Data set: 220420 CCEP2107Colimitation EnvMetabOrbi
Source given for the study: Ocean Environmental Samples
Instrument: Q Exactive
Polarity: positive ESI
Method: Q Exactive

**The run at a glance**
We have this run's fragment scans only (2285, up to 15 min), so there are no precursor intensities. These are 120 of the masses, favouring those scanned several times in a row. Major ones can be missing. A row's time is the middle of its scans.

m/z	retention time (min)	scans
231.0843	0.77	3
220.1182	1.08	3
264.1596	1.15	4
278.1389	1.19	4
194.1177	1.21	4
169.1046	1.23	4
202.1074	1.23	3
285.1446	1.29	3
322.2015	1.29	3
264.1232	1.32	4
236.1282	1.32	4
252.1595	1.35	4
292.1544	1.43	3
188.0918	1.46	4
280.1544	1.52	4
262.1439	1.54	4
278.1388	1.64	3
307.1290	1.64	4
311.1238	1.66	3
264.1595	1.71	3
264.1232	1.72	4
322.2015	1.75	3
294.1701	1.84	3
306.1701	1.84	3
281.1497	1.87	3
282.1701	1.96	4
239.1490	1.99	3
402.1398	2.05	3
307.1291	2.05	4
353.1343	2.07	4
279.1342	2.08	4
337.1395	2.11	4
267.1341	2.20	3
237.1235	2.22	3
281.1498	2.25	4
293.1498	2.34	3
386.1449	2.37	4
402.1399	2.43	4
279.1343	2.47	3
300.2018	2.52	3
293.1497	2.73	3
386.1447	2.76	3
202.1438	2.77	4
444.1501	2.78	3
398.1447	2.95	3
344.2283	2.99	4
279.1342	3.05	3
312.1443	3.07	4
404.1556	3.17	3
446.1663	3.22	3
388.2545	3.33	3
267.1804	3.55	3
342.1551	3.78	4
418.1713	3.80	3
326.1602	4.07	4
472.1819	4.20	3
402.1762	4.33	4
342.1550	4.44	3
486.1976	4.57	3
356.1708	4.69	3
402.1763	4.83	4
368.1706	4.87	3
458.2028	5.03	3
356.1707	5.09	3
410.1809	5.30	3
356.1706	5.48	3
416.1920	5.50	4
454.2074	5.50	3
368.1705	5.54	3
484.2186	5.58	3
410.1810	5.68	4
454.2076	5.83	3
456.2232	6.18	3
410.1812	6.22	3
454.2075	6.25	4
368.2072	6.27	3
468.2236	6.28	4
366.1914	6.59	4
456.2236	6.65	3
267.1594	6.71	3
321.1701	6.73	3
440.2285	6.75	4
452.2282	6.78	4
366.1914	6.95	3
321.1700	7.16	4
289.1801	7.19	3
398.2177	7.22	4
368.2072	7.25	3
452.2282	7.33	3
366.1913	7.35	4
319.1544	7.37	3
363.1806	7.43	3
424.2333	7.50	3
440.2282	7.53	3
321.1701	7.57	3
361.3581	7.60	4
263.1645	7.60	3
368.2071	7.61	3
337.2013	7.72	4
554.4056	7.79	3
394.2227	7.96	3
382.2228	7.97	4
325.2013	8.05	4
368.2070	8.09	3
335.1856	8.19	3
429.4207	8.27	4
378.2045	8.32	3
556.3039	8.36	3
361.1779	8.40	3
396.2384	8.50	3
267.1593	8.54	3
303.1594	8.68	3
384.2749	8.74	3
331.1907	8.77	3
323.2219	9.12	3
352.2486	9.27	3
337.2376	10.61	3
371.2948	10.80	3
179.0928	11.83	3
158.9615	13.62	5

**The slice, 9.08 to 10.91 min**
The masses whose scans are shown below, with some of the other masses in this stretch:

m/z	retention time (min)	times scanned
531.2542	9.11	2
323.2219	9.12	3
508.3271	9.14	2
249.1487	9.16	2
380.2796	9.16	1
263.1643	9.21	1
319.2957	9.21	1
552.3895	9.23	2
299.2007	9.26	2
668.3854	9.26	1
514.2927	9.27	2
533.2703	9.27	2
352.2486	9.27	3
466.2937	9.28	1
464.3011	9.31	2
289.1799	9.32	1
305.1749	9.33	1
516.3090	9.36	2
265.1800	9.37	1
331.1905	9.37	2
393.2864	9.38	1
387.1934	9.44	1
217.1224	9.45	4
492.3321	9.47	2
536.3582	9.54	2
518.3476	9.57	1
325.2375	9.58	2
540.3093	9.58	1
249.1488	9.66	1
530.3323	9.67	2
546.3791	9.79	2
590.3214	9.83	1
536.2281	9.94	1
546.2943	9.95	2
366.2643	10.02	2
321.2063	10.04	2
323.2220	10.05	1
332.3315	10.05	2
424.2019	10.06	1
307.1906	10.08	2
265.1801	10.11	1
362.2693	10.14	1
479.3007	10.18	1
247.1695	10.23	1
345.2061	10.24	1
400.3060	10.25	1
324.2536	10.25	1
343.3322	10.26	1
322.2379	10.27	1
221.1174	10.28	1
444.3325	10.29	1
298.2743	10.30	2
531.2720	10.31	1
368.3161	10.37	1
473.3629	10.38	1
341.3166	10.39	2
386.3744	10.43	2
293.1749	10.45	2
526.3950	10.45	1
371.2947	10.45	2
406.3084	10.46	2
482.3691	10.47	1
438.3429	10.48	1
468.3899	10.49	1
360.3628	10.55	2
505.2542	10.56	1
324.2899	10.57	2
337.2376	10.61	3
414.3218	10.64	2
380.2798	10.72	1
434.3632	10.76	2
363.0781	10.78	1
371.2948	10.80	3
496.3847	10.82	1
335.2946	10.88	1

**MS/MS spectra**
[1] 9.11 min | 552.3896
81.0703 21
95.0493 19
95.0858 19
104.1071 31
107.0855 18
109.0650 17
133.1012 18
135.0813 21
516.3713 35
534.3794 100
Ion formula C31H54NO7+; adduct and structure open.
Peak formulas, by exact mass:
81.0703 C6H9+
95.0493 C6H7O+
95.0858 C7H11+
104.1071 C5H14NO+
107.0855 C8H11+
109.0650 C7H9O+
133.1012 C10H13+
135.0813 C9H11O+
534.3794 C31H52NO6+ (H2O lost)

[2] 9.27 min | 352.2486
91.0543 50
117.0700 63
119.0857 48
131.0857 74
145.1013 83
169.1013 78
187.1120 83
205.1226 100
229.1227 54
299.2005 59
C20H34NO4+; most likely C20H30O4 as [M+NH4]+. No structure assigned.
Peak formulas, by exact mass:
91.0543 C7H7+
117.0700 C9H9+
119.0857 C9H11+
131.0857 C10H11+
145.1013 C11H13+
169.1013 C13H13+
187.1120 C13H15O+
205.1226 C13H17O2+
299.2005 C20H27O2+ (2 H2O + NH3 lost)

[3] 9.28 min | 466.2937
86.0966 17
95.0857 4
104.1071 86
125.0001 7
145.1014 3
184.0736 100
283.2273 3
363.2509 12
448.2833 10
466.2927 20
LPC 14:1, C22H44NO7P, [M+H]+; lysophosphatidylcholine by its class-specific fragments.
Peak formulas, by exact mass:
86.0966 C5H12N+
104.1071 C5H14NO+
125.0001 C2H6O4P+
184.0736 C5H15NO4P+
448.2833 C22H43NO6P+ (H2O lost)
466.2927 C22H45NO7P+ (precursor)

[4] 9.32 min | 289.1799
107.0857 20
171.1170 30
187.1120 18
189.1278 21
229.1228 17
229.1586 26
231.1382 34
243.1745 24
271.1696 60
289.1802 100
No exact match. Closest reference: 3,8,12,16-tetramethyl-7,18-dioxatricyclo[13.3.0.06,8]octadeca-2,11,15-trien-17-one, CC1=CCCC2(C)OC2CCC(C)=CC2OC(=O)C(C)=C2CC1 ([M+H]+ 317.2111), shifted by -28.0313 (-C2H4). Formula C18H24O3, [M+H]+. The scaffold is a hypothesis.
Peak formulas, by exact mass:
107.0857 C8H11+
171.1170 C13H15+
189.1278 C13H17O+
229.1586 C16H21O+ (C2H4O2 lost)
243.1745 C17H23O+ (CH2O2 lost)
271.1696 C18H23O2+ (H2O lost)
289.1802 C18H25O3+ (precursor)

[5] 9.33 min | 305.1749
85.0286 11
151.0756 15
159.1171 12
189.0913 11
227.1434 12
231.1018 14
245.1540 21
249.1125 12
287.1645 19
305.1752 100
Ion formula C18H25O4+; adduct and structure open.
Peak formulas, by exact mass:
85.0286 C4H5O2+
151.0756 C9H11O2+
159.1171 C12H15+
189.0913 C12H13O2+
227.1434 C16H19O+ (C2H6O3 lost)
231.1018 C14H15O3+ (C4H10O lost)
245.1540 C16H21O2+ (C2H4O2 lost)
249.1125 C14H17O4+ (C4H8 lost)
287.1645 C18H23O3+ (H2O lost)
305.1752 C18H25O4+ (precursor)

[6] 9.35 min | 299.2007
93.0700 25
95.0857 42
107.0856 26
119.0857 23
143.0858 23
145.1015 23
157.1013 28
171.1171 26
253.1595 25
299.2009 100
Comes out with scan 2, and the two masses fit one molecule, C20H30O4, as [M+NH4]+ there and [M+H-2H2O]+ here. So this ion is probably C20H27O2+.
Peak formulas, by exact mass:
93.0700 C7H9+
95.0857 C7H11+
107.0856 C8H11+
119.0857 C9H11+
143.0858 C11H11+
145.1015 C11H13+
157.1013 C12H13+
171.1171 C13H15+
253.1595 C18H21O+ (C2H6O lost)
299.2009 C20H27O2+ (precursor)

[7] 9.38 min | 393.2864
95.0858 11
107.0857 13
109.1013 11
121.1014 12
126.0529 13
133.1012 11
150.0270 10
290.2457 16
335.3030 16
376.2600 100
Best ion formula, uncertain: C21H37N4O3+. Another ion of the same compound would help confirm this.
Peak formulas, by exact mass:
95.0858 C7H11+
107.0857 C8H11+
109.1013 C8H13+
121.1014 C9H13+
126.0529 C4H6N4O+•
133.1012 C10H13+
376.2600 C21H34N3O3+ (NH3 lost)

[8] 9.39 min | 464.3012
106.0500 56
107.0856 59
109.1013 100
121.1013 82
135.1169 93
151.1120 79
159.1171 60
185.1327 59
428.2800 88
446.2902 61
Ion formula C26H42NO6+; adduct and structure open.
Peak formulas, by exact mass:
106.0500 C3H8NO3+
107.0856 C8H11+
109.1013 C8H13+
121.1013 C9H13+
135.1169 C10H15+
151.1120 C10H15O+
159.1171 C12H15+
185.1327 C14H17+
428.2800 C26H38NO4+ (2 H2O lost)
446.2902 C26H40NO5+ (H2O lost)

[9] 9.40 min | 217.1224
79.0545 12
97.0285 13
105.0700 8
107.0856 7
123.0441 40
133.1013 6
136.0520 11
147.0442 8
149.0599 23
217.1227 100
Ion formula C14H17O2+; adduct and structure open.
Peak formulas, by exact mass:
79.0545 C6H7+
97.0285 C5H5O2+
105.0700 C8H9+
107.0856 C8H11+
123.0441 C7H7O2+ (C7H10 lost)
133.1013 C10H13+ (C4H4O2 lost)
136.0520 C8H8O2+•
147.0442 C9H7O2+ (C5H10 lost)
149.0599 C9H9O2+ (C5H8 lost)
217.1227 C14H17O2+ (precursor)

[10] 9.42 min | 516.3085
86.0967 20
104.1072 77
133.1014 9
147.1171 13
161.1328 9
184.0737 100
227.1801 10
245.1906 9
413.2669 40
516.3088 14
Lipid: LPC 18:4 (C26H46NO7P, [M+H]+).
Peak formulas, by exact mass:
86.0967 C5H12N+
104.1072 C5H14NO+
133.1014 C10H13+
147.1171 C11H15+
161.1328 C12H17+
184.0737 C5H15NO4P+
227.1801 C17H23+
245.1906 C17H25O+
413.2669 C19H42O7P+
516.3088 C26H47NO7P+ (precursor)

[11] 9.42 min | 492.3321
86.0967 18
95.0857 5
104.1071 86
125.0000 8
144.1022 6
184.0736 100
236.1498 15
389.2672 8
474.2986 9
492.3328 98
Fragments are those of a lyso-DGTS or lyso-DGTA betaine lipid. Mass fits LDGTS 18:5, C28H45NO6, as [M+H]+.
Peak formulas, by exact mass:
95.0857 C7H11+
144.1022 C7H14NO2+
236.1498 C10H22NO5+
492.3328 C28H46NO6+ (precursor)

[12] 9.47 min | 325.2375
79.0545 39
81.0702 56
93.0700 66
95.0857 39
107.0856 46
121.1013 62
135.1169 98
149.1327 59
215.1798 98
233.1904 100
Ion formula C19H33O4+; adduct and structure open.
Peak formulas, by exact mass:
79.0545 C6H7+
81.0702 C6H9+
93.0700 C7H9+
95.0857 C7H11+
107.0856 C8H11+
121.1013 C9H13+
135.1169 C10H15+
149.1327 C11H17+
215.1798 C16H23+
233.1904 C16H25O+ (C3H8O3 lost)

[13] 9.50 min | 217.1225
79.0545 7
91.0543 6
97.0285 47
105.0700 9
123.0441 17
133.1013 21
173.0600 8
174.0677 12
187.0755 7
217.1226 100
Ion formula C14H17O2+; adduct and structure open.
Peak formulas, by exact mass:
79.0545 C6H7+
91.0543 C7H7+
97.0285 C5H5O2+
105.0700 C8H9+
123.0441 C7H7O2+ (C7H10 lost)
133.1013 C10H13+ (C4H4O2 lost)
173.0600 C11H9O2+ (C3H8 lost)
174.0677 C11H10O2+•
187.0755 C12H11O2+ (C2H6 lost)
217.1226 C14H17O2+ (precursor)

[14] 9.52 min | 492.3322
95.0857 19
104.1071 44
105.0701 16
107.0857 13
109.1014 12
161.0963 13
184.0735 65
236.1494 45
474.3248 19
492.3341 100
Level 3: LDGTS 18:5 | C28H45NO6 | [M+H]+. Double-bond position and branching are not determined.
Peak formulas, by exact mass:
95.0857 C7H11+
105.0701 C8H9+
107.0857 C8H11+
109.1014 C8H13+
161.0963 C11H13O+
236.1494 C10H22NO5+
492.3341 C28H46NO6+ (precursor)

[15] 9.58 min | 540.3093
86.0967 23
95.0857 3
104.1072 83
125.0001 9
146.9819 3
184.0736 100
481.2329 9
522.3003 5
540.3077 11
Ion formula C28H47NO7P+; adduct and structure open.
Peak formulas, by exact mass:
86.0967 C5H12N+
104.1072 C5H14NO+
125.0001 C2H6O4P+
184.0736 C5H15NO4P+
540.3077 C28H47NO7P+ (precursor)

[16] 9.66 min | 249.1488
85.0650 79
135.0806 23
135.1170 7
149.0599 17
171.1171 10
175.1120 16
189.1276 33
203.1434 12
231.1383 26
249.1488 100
Ion formula C15H21O3+; adduct and structure open.
Peak formulas, by exact mass:
85.0650 C5H9O+
135.0806 C9H11O+
135.1170 C10H15+
149.0599 C9H9O2+
171.1171 C13H15+ (C2H6O3 lost)
175.1120 C12H15O+ (C3H6O2 lost)
189.1276 C13H17O+ (C2H4O2 lost)
203.1434 C14H19O+ (CH2O2 lost)
231.1383 C15H19O2+ (H2O lost)
249.1488 C15H21O3+ (precursor)

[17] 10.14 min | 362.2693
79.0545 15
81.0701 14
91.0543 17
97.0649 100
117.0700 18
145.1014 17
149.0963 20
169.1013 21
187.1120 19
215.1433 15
Ion formula C22H36NO3+; adduct and structure open.
Peak formulas, by exact mass:
79.0545 C6H7+
81.0701 C6H9+
91.0543 C7H7+
97.0649 C6H9O+
117.0700 C9H9+
145.1014 C11H13+
149.0963 C10H13O+
169.1013 C13H13+
187.1120 C13H15O+
215.1433 C15H19O+

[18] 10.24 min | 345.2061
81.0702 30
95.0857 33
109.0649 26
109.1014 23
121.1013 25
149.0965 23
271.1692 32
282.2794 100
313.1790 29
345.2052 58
Ion formula C21H29O4+; adduct and structure open.
Peak formulas, by exact mass:
81.0702 C6H9+
95.0857 C7H11+
109.0649 C7H9O+
109.1014 C8H13+
121.1013 C9H13+
149.0965 C10H13O+
271.1692 C18H23O2+ (C3H6O2 lost)
345.2052 C21H29O4+ (precursor)

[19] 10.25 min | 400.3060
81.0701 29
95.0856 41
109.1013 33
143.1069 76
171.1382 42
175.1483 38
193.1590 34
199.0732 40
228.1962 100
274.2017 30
Best ion formula, uncertain: C22H42NO5+.
Peak formulas, by exact mass:
81.0701 C6H9+
95.0856 C7H11+
109.1013 C8H13+
143.1069 C8H15O2+
171.1382 C10H19O2+
175.1483 C13H19+
193.1590 C13H21O+
228.1962 C13H26NO2+
274.2017 C14H28NO4+

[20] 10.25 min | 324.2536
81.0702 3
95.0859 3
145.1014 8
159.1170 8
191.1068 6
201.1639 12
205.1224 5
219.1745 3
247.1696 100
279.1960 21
C19H34NO3+; most likely C19H30O3 as [M+NH4]+. No structure assigned.
Peak formulas, by exact mass:
145.1014 C11H13+
159.1170 C12H15+
247.1696 C16H23O2+
279.1960 C17H27O3+ (C2H7N lost)

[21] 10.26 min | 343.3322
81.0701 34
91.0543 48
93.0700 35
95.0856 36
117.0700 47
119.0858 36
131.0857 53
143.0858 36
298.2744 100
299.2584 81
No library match. No formula scored well. Neutral losses: C2H7N to 298.2744. Fragments with one fitting formula: 143.0858 C11H11+, 131.0857 C10H11+, 119.0858 C9H11+, 117.0700 C9H9+, 95.0856 C7H11+, 93.0700 C7H9+, 91.0543 C7H7+, 81.0701 C6H9+. Possible markers: 91.0543 (benzyl or tropylium).

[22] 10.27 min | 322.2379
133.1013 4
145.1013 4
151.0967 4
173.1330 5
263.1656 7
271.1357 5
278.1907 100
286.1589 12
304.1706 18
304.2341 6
C19H32NO3+; most likely C19H28O3 as [M+NH4]+. No structure assigned. Much of the strong signal is not assigned to this ion.

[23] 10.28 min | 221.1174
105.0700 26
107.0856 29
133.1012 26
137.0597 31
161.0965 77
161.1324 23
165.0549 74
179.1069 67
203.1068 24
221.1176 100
Ion formula C13H17O3+; adduct and structure open. A better scan would help confirm this.
Peak formulas, by exact mass:
105.0700 C8H9+
107.0856 C8H11+
133.1012 C10H13+ (C3H4O3 lost)
137.0597 C8H9O2+ (C5H8O lost)
161.0965 C11H13O+ (C2H4O2 lost)
165.0549 C9H9O3+ (C4H8 lost)
179.1069 C11H15O2+ (C2H2O lost)
203.1068 C13H15O2+ (H2O lost)
221.1176 C13H17O3+ (precursor)

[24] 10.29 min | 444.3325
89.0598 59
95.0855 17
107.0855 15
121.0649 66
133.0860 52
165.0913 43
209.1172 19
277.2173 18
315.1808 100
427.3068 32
Tentatively CC(C)(C)CC(C)(C)c1ccc(OCCOCCOCCOCCOCCO)cc1 (C24H42O6, [M+NH4]+).
Peak formulas, by exact mass:
95.0855 C7H11+
107.0855 C8H11+
121.0649 C8H9O+
165.0913 C10H13O2+
209.1172 C12H17O3+
315.1808 C16H27O6+
427.3068 C24H43O6+ (NH3 lost)
Ranked candidates for C24H42O6 [M+NH4]+:
CC(C)(C)CC(C)(C)c1ccc(OCCOCCOCCOCCOCCO)cc1 (0.55)
none of these (0.45)

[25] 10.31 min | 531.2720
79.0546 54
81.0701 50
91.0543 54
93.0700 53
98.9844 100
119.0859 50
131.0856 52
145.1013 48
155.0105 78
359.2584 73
A weak lead: LPG 20:5, C26H43O9P, [M+H]+.
Peak formulas, by exact mass:
79.0546 C6H7+
81.0701 C6H9+
91.0543 C7H7+
93.0700 C7H9+
98.9844 H4O4P+
119.0859 C9H11+
131.0856 C10H11+
145.1013 C11H13+
155.0105 C3H8O5P+
359.2584 C23H35O3+

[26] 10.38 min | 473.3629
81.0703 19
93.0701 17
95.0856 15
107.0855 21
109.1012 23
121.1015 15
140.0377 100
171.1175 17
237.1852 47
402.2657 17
Ion formula C30H49O4+; adduct and structure open.
Peak formulas, by exact mass:
81.0703 C6H9+
93.0701 C7H9+
95.0856 C7H11+
107.0855 C8H11+
109.1012 C8H13+
121.1015 C9H13+
171.1175 C13H15+
237.1852 C15H25O2+

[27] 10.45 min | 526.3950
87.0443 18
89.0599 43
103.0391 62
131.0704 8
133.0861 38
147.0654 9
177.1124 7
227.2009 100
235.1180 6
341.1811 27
C26H56NO9+; most likely C26H52O9 as [M+NH4]+. No structure assigned. Likely class: Carboxylic acids and derivatives.
Peak formulas, by exact mass:
87.0443 C4H7O2+
89.0599 C4H9O2+
103.0391 C4H7O3+
131.0704 C6H11O3+
133.0861 C6H13O3+
147.0654 C6H11O4+
177.1124 C8H17O4+
227.2009 C14H27O2+
235.1180 C10H19O6+
341.1811 C14H29O9+
Ranked candidates for C26H52O9 [M+NH4]+:
CCCCCCCCCCCCOC(=O)COCCOCCOCCOCCOCCOCCO (in silico) (0.12)
none of these (0.88)

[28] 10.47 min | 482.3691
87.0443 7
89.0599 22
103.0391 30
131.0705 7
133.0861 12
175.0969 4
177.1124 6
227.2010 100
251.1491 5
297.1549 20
C24H52NO8+; most likely C24H48O8 as [M+NH4]+. No structure assigned.
Peak formulas, by exact mass:
87.0443 C4H7O2+
89.0599 C4H9O2+
103.0391 C4H7O3+
131.0705 C6H11O3+
133.0861 C6H13O3+
175.0969 C8H15O4+
177.1124 C8H17O4+
227.2010 C14H27O2+
251.1491 C11H23O6+
297.1549 C12H25O8+
Ranked candidates for C24H48O8 [M+NH4]+:
CCCCCCCCCCCC(=O)OCCOCCOCCOCCOCCOCCO (0.12)
CCCCCCCCCCCCOC(=O)COCCOCCOCCOCCOCCO (in silico) (0.03)
none of these (0.85)

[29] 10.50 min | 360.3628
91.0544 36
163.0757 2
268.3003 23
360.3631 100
[M]+ of C25H46N: Cetalkonium, CCCCCCCCCCCCCCCC[N+](C)(C)Cc1ccccc1, or an isomer much like it. Likely class: Benzene and substituted derivatives.
Peak formulas, by exact mass:
91.0544 C7H7+
268.3003 C18H38N+ (C7H8 lost)
360.3631 C25H46N+ (precursor)

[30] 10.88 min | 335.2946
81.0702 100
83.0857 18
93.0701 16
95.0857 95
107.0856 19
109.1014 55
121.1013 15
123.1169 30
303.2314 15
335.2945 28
Ion formula C22H39O2+; adduct and structure open.
Peak formulas, by exact mass:
81.0702 C6H9+
83.0857 C6H11+
93.0701 C7H9+
95.0857 C7H11+
107.0856 C8H11+
109.1014 C8H13+
121.1013 C9H13+
123.1169 C9H15+
335.2945 C22H39O2+ (precursor)

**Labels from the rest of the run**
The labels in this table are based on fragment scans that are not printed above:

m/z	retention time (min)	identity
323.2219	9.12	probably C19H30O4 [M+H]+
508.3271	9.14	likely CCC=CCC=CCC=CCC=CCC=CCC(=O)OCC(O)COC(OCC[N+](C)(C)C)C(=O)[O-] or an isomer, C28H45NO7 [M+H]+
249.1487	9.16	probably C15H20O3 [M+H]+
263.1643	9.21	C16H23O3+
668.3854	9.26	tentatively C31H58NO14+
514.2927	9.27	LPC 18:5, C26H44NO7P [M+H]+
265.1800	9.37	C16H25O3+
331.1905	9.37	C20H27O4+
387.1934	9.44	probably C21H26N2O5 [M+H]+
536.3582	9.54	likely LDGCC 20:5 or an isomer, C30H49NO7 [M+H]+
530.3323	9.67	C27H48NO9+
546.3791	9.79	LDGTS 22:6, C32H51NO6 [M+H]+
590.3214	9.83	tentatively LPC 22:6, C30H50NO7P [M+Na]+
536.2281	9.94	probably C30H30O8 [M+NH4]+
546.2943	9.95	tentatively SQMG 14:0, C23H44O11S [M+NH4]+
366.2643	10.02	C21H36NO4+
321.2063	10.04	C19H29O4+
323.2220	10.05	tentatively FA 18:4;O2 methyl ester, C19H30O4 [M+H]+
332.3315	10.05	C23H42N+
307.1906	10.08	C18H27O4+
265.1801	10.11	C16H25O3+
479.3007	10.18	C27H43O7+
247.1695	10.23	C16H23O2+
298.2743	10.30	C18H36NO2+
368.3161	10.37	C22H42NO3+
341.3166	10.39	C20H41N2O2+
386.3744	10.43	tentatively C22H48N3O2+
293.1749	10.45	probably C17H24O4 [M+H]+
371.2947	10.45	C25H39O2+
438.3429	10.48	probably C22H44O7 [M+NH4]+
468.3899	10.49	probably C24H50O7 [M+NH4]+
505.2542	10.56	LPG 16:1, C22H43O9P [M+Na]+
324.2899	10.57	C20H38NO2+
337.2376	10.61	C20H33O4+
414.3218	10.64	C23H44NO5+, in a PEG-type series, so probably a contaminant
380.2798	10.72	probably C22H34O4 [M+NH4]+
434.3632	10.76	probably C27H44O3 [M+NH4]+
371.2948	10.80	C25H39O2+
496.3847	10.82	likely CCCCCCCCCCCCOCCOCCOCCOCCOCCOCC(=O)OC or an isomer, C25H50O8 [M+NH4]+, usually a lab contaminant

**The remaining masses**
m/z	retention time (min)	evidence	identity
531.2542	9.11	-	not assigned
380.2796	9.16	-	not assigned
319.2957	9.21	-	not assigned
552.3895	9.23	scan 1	C31H54NO7+
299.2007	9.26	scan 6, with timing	probably [M+H-2H2O]+ of the molecule that gives 352.2486 (C20H30O4)
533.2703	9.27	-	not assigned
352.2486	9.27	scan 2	probably C20H30O4 [M+NH4]+
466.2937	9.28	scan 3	LPC 14:1, C22H44NO7P [M+H]+
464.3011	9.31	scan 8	C26H42NO6+
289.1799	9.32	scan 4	probably C18H24O3 [M+H]+
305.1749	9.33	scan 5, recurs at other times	C18H25O4+ (perhaps background, or a peak's tail)
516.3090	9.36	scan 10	LPC 18:4, C26H46NO7P [M+H]+
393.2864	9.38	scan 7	tentatively C21H37N4O3+
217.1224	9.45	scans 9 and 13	C14H17O2+
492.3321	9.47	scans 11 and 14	LDGTS 18:5, C28H45NO6 [M+H]+
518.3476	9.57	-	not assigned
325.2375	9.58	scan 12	C19H33O4+
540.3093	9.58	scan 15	C28H47NO7P+
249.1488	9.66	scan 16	C15H21O3+
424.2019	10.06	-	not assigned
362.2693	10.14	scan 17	C22H36NO3+
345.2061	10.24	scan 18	C21H29O4+
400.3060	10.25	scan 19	tentatively C22H42NO5+
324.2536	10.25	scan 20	probably C19H30O3 [M+NH4]+
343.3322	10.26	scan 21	not assigned
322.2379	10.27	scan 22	probably C19H28O3 [M+NH4]+ (the spectrum may be mixed)
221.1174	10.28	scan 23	probably C13H17O3+
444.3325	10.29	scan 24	tentatively CC(C)(C)CC(C)(C)c1ccc(OCCOCCOCCOCCOCCO)cc1, C24H42O6 [M+NH4]+, usually a lab contaminant
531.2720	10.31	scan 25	tentatively LPG 20:5, C26H43O9P [M+H]+
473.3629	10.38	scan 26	C30H49O4+
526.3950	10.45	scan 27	probably C26H52O9 [M+NH4]+
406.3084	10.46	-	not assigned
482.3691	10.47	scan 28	probably C24H48O8 [M+NH4]+
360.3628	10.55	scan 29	Cetalkonium or an isomer, C25H46N [M]+, usually a lab contaminant
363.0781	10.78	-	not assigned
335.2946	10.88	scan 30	C22H39O2+

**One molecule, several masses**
- At 9.27 min, 2 masses probably come from one molecule, C20H30O4: 352.2486 [M+NH4]+ and 299.2007 [M+H-2H2O]+.